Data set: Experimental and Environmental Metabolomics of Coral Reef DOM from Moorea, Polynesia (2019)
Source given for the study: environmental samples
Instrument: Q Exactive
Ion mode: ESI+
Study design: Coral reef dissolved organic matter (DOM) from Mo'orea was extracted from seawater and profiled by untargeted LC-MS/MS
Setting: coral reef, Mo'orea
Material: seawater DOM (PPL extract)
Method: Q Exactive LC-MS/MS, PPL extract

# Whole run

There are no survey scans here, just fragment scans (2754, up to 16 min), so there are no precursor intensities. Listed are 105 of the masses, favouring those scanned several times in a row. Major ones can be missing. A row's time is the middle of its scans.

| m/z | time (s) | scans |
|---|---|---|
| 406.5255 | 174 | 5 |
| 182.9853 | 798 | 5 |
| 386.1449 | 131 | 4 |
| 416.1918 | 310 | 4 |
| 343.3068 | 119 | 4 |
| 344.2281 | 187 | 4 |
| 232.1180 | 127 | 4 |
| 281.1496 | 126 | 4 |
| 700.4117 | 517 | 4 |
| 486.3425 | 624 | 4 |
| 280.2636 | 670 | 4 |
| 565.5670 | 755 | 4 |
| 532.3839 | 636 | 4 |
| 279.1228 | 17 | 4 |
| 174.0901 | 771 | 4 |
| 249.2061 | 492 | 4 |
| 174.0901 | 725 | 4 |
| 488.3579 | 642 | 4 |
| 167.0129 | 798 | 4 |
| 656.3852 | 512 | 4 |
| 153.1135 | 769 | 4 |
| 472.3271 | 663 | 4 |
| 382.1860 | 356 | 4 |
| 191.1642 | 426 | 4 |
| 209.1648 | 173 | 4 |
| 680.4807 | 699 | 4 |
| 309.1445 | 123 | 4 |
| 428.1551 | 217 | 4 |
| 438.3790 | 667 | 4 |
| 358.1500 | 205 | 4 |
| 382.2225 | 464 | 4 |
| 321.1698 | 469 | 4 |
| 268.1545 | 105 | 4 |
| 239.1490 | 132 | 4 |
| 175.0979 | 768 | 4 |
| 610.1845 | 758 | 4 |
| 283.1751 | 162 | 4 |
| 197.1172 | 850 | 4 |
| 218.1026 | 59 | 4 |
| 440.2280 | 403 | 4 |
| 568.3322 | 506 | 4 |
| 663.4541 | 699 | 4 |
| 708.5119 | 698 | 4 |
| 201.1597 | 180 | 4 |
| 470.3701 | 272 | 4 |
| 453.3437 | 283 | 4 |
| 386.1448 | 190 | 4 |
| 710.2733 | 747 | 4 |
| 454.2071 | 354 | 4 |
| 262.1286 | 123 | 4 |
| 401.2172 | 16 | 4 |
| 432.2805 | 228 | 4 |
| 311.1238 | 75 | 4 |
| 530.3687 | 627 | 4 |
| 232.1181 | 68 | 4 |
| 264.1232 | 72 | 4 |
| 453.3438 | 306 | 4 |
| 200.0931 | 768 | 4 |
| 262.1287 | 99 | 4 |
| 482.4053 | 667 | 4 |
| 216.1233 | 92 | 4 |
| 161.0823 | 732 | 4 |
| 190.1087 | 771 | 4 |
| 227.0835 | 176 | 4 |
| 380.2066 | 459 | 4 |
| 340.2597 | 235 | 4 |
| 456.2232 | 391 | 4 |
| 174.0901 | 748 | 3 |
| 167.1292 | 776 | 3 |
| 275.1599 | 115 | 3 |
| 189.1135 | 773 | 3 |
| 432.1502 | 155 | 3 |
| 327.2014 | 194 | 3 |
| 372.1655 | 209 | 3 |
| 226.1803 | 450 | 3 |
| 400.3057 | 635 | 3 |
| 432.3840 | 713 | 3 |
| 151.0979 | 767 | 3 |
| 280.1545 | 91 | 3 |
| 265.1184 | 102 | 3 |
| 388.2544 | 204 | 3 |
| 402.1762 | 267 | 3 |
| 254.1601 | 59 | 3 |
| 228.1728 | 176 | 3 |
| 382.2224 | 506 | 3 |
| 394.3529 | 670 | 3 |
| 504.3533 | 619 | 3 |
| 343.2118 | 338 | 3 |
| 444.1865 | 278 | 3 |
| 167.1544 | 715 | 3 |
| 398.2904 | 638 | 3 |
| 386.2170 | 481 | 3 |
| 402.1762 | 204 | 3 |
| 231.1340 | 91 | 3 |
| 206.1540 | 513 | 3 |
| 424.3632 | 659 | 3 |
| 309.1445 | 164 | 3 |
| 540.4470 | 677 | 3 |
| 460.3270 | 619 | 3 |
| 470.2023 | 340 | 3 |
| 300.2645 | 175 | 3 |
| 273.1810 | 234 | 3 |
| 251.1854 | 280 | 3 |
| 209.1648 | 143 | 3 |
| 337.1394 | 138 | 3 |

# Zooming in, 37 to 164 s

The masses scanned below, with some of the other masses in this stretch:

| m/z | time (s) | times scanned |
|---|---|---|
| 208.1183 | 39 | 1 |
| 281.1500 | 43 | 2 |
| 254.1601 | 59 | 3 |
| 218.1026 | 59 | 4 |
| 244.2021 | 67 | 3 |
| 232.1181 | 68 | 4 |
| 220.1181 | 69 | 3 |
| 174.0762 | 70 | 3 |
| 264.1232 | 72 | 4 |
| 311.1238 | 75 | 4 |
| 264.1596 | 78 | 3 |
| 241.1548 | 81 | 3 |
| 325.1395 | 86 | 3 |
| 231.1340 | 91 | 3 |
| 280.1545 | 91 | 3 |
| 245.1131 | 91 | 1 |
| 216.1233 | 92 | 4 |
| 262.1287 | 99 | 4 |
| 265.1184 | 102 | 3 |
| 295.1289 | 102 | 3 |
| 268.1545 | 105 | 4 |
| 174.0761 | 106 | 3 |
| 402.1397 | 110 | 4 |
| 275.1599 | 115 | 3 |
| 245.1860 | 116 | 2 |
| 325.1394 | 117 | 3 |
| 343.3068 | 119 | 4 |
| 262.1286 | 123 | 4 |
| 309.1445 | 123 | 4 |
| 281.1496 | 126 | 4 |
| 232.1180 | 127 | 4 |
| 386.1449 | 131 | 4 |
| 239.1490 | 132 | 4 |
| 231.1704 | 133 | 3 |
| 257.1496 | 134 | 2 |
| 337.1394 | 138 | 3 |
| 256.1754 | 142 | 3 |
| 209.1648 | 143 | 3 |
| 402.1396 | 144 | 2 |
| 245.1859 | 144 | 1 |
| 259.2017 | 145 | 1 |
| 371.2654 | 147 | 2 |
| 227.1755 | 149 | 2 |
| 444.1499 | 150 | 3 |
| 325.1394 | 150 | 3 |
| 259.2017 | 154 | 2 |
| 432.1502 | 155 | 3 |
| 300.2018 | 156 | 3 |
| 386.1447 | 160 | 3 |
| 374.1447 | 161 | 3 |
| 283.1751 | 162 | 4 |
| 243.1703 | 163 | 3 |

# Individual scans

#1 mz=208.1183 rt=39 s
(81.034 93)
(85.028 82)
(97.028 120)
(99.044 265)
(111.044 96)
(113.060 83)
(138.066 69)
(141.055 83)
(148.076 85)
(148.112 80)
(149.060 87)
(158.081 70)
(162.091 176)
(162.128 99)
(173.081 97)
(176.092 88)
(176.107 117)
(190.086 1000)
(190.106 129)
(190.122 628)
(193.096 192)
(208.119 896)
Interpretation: Tentative composition C8H18NO5+. The call may need more than this one scan.

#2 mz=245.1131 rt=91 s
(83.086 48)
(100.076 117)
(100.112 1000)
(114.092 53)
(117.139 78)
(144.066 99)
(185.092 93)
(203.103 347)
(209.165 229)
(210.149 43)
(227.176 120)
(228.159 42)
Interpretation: Tentative composition C10H17N2O5+.
Assigned peaks: 83.086 C6H11+; 100.076 C5H10NO+; 100.112 C6H14N+; 114.092 C6H12NO+; 144.066 C6H10NO3+; 185.092 C8H13N2O3+ loss of C2H4O2; 203.103 C8H15N2O4+ loss of C2H2O

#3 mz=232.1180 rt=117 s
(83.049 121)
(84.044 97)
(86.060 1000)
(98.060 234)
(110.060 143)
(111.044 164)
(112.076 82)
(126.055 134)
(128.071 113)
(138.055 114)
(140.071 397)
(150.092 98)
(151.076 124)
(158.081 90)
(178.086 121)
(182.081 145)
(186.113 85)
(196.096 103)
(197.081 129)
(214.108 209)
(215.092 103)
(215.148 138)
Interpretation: C10H18NO5+; most likely C10H17NO5 as [M+H]+. No structure assigned.
Assigned peaks: 83.049 C5H7O+; 84.044 C4H6NO+; 86.060 C4H8NO+; 98.060 C5H8NO+; 110.060 C6H8NO+; 111.044 C6H7O2+; 112.076 C6H10NO+; 126.055 C6H8NO2+; 128.071 C6H10NO2+; 138.055 C7H8NO2+; 140.071 C7H10NO2+ loss of C3H8O3; 150.092 C9H12NO+; 151.076 C9H11O2+; 158.081 C7H12NO3+ loss of C3H6O2; 178.086 C10H12NO2+ loss of 3 H2O; 182.081 C9H12NO3+; 186.113 C9H16NO3+ loss of CH2O2; 196.096 C10H14NO3+ loss of 2 H2O; 197.081 C10H13O4+ loss of H2O + NH3; 214.108 C10H16NO4+ loss of H2O; 215.092 C10H15O5+ loss of NH3

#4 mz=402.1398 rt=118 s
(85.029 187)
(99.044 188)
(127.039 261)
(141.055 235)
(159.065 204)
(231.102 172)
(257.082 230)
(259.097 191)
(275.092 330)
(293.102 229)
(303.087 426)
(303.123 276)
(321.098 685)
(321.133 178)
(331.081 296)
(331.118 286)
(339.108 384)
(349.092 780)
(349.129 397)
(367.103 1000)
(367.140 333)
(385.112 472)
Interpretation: C17H24NO10+; most likely C17H20O10 as [M+NH4]+. No structure assigned.
Assigned peaks: 85.029 C4H5O2+; 99.044 C5H7O2+; 127.039 C6H7O3+; 141.055 C7H9O3+; 159.065 C7H11O4+; 231.102 C14H15O3+; 257.082 C15H13O4+; 259.097 C15H15O4+; 275.092 C15H15O5+; 293.102 C15H17O6+; 303.087 C16H15O6+; 321.098 C16H17O7+; 331.081 C17H15O7+; 339.108 C16H19O8+ loss of CH5NO2; 349.092 C17H17O8+ loss of 2 H2O + NH3; 367.103 C17H19O9+ loss of H2O + NH3

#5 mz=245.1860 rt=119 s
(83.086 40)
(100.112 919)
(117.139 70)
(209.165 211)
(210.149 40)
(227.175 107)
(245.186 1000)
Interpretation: C12H25N2O3+; most likely C12H24N2O3 as [M+H]+. No structure assigned.
Candidates for C12H24N2O3 [M+H]+, with the chance of each: 6-(6-aminohexylamino)-6-oxohexanoic acid, NCCCCCCNC(=O)CCCCC(=O)O (in silico), p=22%; not listed, p=78%
Assigned peaks: 83.086 C6H11+; 100.112 C6H14N+; 117.139 C6H17N2+; 209.165 C12H21N2O+ loss of 2 H2O; 210.149 C12H20NO2+ loss of H2O + NH3; 227.175 C12H23N2O2+ loss of H2O; 245.186 C12H25N2O3+ (precursor)

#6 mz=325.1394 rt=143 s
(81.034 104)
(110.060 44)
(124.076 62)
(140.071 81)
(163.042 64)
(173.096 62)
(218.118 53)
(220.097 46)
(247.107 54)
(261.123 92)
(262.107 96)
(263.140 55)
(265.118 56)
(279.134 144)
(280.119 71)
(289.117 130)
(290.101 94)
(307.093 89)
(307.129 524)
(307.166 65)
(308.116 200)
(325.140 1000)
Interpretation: Ion formula C15H21N2O6+; adduct and structure open.
Assigned peaks: 81.034 C5H5O+; 110.060 C6H8NO+; 124.076 C7H10NO+; 140.071 C7H10NO2+; 173.096 C12H13O+; 218.118 C13H16NO2+; 220.097 C12H14NO3+; 261.123 C14H17N2O3+ loss of CH2O2 + H2O; 262.107 C14H16NO4+ loss of CH5NO2; 263.140 C14H19N2O3+ loss of CH2O3; 265.118 C13H17N2O4+ loss of C2H4O2; 279.134 C14H19N2O4+ loss of CH2O2; 280.119 C14H18NO5+ loss of CH3NO; 307.129 C15H19N2O5+ loss of H2O; 325.140 C15H21N2O6+ (precursor)

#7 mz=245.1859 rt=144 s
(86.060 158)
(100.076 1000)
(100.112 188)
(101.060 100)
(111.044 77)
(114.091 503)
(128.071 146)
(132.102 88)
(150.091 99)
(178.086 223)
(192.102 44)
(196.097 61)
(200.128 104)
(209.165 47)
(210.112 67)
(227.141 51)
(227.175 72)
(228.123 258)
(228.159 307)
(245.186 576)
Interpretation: C12H25N2O3+; most likely C12H24N2O3 as [M+H]+. No structure assigned.
Assigned peaks: 86.060 C4H8NO+; 100.076 C5H10NO+; 100.112 C6H14N+; 101.060 C5H9O2+; 111.044 C6H7O2+; 114.091 C6H12NO+; 128.071 C6H10NO2+; 132.102 C6H14NO2+; 150.091 C9H12NO+; 200.128 C10H18NO3+ loss of C2H7N; 209.165 C12H21N2O+ loss of 2 H2O; 227.175 C12H23N2O2+ loss of H2O; 228.159 C12H22NO3+ loss of NH3; 245.186 C12H25N2O3+ (precursor)

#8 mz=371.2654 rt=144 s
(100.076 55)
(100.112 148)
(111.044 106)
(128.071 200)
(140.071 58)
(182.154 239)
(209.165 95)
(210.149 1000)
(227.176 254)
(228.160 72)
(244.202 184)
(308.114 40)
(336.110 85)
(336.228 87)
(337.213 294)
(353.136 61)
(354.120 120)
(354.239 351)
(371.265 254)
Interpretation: Ion formula C18H35N4O4+; adduct and structure open.
Assigned peaks: 100.076 C5H10NO+; 100.112 C6H14N+; 111.044 C6H7O2+; 128.071 C6H10NO2+; 140.071 C7H10NO2+; 182.154 C11H20NO+; 209.165 C12H21N2O+; 210.149 C12H20NO2+; 227.176 C12H23N2O2+; 228.160 C12H22NO3+; 244.202 C12H26N3O2+; 336.228 C18H30N3O3+ loss of H2O + NH3; 354.239 C18H32N3O4+ loss of NH3; 371.265 C18H35N4O4+ (precursor)

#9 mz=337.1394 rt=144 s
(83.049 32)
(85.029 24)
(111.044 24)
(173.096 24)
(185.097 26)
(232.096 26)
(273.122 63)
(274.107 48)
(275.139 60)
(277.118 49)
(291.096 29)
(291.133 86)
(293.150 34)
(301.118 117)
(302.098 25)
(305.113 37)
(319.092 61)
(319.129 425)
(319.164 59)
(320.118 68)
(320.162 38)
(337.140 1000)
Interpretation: C16H21N2O6+; most likely C16H20N2O6 as [M+H]+. No structure assigned.
Assigned peaks: 83.049 C5H7O+; 85.029 C4H5O2+; 111.044 C6H7O2+; 173.096 C12H13O+; 185.097 C13H13O+; 232.096 C13H14NO3+; 273.122 C12H19NO6+•; 274.107 C15H16NO4+ loss of CH5NO2; 275.139 C15H19N2O3+ loss of CH2O3; 277.118 C14H17N2O4+ loss of C2H4O2; 291.133 C15H19N2O4+ loss of CH2O2; 293.150 C15H21N2O4+ loss of CO2; 301.118 C16H17N2O4+ loss of 2 H2O; 305.113 C15H17N2O5+ loss of CH4O; 319.129 C16H19N2O5+ loss of H2O; 337.140 C16H21N2O6+ (precursor)

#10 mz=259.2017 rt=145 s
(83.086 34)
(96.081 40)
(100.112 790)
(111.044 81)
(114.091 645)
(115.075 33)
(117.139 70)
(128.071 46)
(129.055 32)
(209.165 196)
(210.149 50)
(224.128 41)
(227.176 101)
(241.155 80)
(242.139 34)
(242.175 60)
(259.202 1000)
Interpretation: C13H27N2O3+; most likely C13H26N2O3 as [M+H]+. No structure assigned.
Assigned peaks: 83.086 C6H11+; 96.081 C6H10N+; 100.112 C6H14N+; 111.044 C6H7O2+; 114.091 C6H12NO+; 115.075 C6H11O2+; 117.139 C6H17N2+; 128.071 C6H10NO2+; 129.055 C6H9O3+; 209.165 C12H21N2O+; 210.149 C12H20NO2+; 227.176 C12H23N2O2+ loss of CH4O; 242.175 C13H24NO3+ loss of NH3; 259.202 C13H27N2O3+ (precursor)

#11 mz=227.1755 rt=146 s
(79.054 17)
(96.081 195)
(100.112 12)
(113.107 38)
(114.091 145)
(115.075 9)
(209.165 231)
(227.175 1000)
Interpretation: Ion formula C12H23N2O2+; adduct and structure open.
Assigned peaks: 79.054 C6H7+; 96.081 C6H10N+; 100.112 C6H14N+; 113.107 C6H13N2+; 114.091 C6H12NO+; 115.075 C6H11O2+; 209.165 C12H21N2O+ loss of H2O; 227.175 C12H23N2O2+ (precursor)

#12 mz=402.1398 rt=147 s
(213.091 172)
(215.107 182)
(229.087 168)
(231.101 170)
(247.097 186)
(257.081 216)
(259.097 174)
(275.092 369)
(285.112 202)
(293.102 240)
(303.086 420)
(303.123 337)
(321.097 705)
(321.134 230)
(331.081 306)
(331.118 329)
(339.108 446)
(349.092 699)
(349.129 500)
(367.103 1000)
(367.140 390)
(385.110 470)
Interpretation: Ion formula C17H24NO10+; adduct and structure open.
Assigned peaks: 213.091 C14H13O2+; 215.107 C14H15O2+; 229.087 C14H13O3+; 231.101 C14H15O3+; 247.097 C14H15O4+; 257.081 C15H13O4+; 259.097 C15H15O4+; 275.092 C15H15O5+; 293.102 C15H17O6+; 303.086 C16H15O6+; 321.097 C16H17O7+; 331.081 C17H15O7+; 339.108 C16H19O8+ loss of CH5NO2; 349.092 C17H17O8+ loss of 2 H2O + NH3; 367.103 C17H19O9+ loss of H2O + NH3

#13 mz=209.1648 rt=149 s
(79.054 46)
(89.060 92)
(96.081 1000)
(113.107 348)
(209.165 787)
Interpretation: Ion formula C12H21N2O+; adduct and structure open.
Candidates for C12H20N2O [M+H]+, with the chance of each: 1-(3,4,5,6-tetrahydro-2H-azepin-7-yl)azepan-2-one, O=C1CCCCCN1C1=NCCCCC1, p=12%; not listed, p=88%
Assigned peaks: 79.054 C6H7+; 96.081 C6H10N+; 113.107 C6H13N2+ loss of C6H8O; 209.165 C12H21N2O+ (precursor)

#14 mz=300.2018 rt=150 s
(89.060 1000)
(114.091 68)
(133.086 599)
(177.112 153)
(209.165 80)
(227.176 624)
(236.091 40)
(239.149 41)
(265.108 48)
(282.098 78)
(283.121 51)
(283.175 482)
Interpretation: C12H26O7, seen as [M+NH4]+; assigned to Hexaethylene glycol, OCCOCCOCCOCCOCCOCCO.
Candidates for C12H26O7 [M+NH4]+, with the chance of each: Hexaethylene glycol, OCCOCCOCCOCCOCCOCCO, p=91%; not listed, p=9%
Assigned peaks: 89.060 C4H9O2+ from *CCOCCO; 133.086 C6H13O3+ from *CCOCCOCCO; 239.149 C10H23O6+ from *OCCOCCOCCOCCOCCO; 283.175 C12H27O7+ loss of NH3

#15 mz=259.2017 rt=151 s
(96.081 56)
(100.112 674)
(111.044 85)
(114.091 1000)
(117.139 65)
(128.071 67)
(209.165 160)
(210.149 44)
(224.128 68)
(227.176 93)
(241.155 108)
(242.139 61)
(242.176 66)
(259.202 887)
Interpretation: C13H27N2O3+; most likely C13H26N2O3 as [M+H]+. No structure assigned. Class: Fatty Acyls.
Assigned peaks: 96.081 C6H10N+; 100.112 C6H14N+; 111.044 C6H7O2+; 114.091 C6H12NO+; 117.139 C6H17N2+; 128.071 C6H10NO2+; 209.165 C12H21N2O+; 210.149 C12H20NO2+; 227.176 C12H23N2O2+ loss of CH4O; 242.176 C13H24NO3+ loss of NH3; 259.202 C13H27N2O3+ (precursor)

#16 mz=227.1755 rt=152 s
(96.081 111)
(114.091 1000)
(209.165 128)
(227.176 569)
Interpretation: Ion formula C12H23N2O2+; adduct and structure open.
Assigned peaks: 96.081 C6H10N+; 114.091 C6H12NO+; 209.165 C12H21N2O+ loss of H2O; 227.176 C12H23N2O2+ (precursor)

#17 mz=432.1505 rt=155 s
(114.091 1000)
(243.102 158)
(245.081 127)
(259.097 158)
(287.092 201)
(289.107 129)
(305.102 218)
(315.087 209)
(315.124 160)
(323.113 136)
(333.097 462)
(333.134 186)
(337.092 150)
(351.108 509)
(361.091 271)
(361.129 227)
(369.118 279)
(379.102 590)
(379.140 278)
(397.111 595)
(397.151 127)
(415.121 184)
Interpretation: Ion formula C18H26NO11+; adduct and structure open.
Assigned peaks: 243.102 C15H15O3+; 259.097 C15H15O4+; 287.092 C16H15O5+; 289.107 C16H17O5+; 305.102 C16H17O6+; 315.087 C17H15O6+; 323.113 C16H19O7+; 333.097 C17H17O7+; 337.092 C16H17O8+; 351.108 C17H19O8+; 361.091 C18H17O8+; 369.118 C17H21O9+ loss of CH5NO2; 379.102 C18H19O9+ loss of 2 H2O + NH3

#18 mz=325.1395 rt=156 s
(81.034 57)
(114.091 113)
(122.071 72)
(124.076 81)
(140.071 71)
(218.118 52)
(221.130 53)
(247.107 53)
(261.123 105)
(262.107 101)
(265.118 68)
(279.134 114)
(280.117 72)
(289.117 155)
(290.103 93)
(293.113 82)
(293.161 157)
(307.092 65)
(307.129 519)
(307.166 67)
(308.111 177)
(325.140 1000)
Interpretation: Ion formula C15H21N2O6+; adduct and structure open.
Assigned peaks: 81.034 C5H5O+; 114.091 C6H12NO+; 124.076 C7H10NO+; 140.071 C7H10NO2+; 218.118 C13H16NO2+; 247.107 C13H15N2O3+ loss of C2H6O3; 261.123 C14H17N2O3+ loss of CH2O2 + H2O; 262.107 C14H16NO4+ loss of CH5NO2; 265.118 C13H17N2O4+ loss of C2H4O2; 279.134 C14H19N2O4+ loss of CH2O2; 280.117 C14H18NO5+ loss of CH3NO; 290.103 C15H16NO5+ loss of H2O + NH3; 293.113 C14H17N2O5+ loss of CH4O; 307.129 C15H19N2O5+ loss of H2O; 325.140 C15H21N2O6+ (precursor)

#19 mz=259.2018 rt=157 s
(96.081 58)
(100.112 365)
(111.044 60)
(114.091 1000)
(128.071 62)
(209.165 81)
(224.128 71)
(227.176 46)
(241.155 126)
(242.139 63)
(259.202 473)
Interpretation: C13H27N2O3+; most likely C13H26N2O3 as [M+H]+. No structure assigned.
Assigned peaks: 96.081 C6H10N+; 100.112 C6H14N+; 111.044 C6H7O2+; 114.091 C6H12NO+; 128.071 C6H10NO2+; 209.165 C12H21N2O+; 227.176 C12H23N2O2+ loss of CH4O; 259.202 C13H27N2O3+ (precursor)

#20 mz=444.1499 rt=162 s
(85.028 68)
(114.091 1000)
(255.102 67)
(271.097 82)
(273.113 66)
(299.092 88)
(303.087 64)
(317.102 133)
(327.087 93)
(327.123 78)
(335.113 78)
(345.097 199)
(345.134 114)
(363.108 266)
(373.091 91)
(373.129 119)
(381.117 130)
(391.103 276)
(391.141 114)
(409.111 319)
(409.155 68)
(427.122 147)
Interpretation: Ion formula C19H26NO11+; adduct and structure open.
Assigned peaks: 85.028 C4H5O2+; 255.102 C16H15O3+; 271.097 C16H15O4+; 273.113 C16H17O4+; 299.092 C17H15O5+; 303.087 C16H15O6+; 317.102 C17H17O6+; 327.087 C18H15O6+; 335.113 C17H19O7+; 345.097 C18H17O7+; 363.108 C18H19O8+; 373.091 C19H17O8+; 381.117 C18H21O9+ loss of CH5NO2; 391.103 C19H19O9+ loss of 2 H2O + NH3

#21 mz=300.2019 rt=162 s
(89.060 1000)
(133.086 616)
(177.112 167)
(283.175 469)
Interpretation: C12H26O7, seen as [M+NH4]+; assigned to Hexaethylene glycol, OCCOCCOCCOCCOCCOCCO. Class: Organooxygen compounds.
Candidates for C12H26O7 [M+NH4]+, with the chance of each: Hexaethylene glycol, OCCOCCOCCOCCOCCOCCO, p=95%; not listed, p=5%
Assigned peaks: 89.060 C4H9O2+ from *CCOCCO; 133.086 C6H13O3+ from *CCOCCOCCO; 283.175 C12H27O7+ loss of NH3

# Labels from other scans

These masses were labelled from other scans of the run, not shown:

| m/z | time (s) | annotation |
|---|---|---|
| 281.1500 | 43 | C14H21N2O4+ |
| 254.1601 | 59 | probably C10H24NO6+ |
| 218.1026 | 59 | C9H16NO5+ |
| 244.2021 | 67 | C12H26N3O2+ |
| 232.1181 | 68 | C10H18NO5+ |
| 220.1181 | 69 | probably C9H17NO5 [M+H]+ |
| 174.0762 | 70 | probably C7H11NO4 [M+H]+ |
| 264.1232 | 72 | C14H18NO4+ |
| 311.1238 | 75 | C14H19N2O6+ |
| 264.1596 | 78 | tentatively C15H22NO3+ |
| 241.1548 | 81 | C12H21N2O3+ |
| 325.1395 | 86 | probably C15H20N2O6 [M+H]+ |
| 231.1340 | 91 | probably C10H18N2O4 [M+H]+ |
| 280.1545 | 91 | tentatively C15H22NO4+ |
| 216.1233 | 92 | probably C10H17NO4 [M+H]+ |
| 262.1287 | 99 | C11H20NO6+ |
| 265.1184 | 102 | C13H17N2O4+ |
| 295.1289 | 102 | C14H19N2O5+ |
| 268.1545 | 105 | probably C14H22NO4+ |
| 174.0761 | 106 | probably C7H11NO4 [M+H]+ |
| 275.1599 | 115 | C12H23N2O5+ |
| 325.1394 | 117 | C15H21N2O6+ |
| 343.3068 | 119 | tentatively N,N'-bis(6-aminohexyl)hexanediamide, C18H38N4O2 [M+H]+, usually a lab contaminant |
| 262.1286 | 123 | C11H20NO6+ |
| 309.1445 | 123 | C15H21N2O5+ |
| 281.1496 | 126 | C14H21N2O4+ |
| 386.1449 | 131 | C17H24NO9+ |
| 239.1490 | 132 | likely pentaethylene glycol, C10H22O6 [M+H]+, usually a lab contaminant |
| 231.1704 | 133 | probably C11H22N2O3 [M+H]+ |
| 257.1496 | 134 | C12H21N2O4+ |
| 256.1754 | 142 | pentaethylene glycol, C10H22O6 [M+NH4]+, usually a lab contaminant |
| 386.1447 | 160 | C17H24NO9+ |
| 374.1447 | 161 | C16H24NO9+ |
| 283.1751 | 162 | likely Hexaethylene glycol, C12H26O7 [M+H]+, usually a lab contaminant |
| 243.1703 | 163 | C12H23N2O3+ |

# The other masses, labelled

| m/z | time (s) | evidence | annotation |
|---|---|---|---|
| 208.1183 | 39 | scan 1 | tentatively C8H18NO5+ |
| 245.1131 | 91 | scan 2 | tentatively C10H17N2O5+ |
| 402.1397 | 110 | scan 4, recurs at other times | probably C17H20O10 [M+NH4]+ (perhaps background, or a peak's tail) |
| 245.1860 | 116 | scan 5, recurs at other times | probably C12H24N2O3 [M+H]+ (perhaps background, or a peak's tail) |
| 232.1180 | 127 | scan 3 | probably C10H17NO5 [M+H]+ |
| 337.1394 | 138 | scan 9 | probably C16H20N2O6 [M+H]+ |
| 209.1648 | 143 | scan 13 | C12H21N2O+ |
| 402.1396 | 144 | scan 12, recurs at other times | C17H24NO10+ (perhaps background, or a peak's tail) |
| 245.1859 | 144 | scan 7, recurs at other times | probably C12H24N2O3 [M+H]+ (perhaps background, or a peak's tail) |
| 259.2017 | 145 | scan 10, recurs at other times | probably C13H26N2O3 [M+H]+ (perhaps background, or a peak's tail) |
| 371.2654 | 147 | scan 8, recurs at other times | C18H35N4O4+ (perhaps background, or a peak's tail) |
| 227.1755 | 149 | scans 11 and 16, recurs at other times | C12H23N2O2+ (perhaps background, or a peak's tail) |
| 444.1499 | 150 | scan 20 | C19H26NO11+ |
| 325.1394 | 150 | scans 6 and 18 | C15H21N2O6+ |
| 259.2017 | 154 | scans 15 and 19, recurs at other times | probably C13H26N2O3 [M+H]+ (perhaps background, or a peak's tail) |
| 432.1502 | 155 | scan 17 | C18H26NO11+ |
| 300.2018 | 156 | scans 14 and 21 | Hexaethylene glycol, C12H26O7 [M+NH4]+, usually a lab contaminant |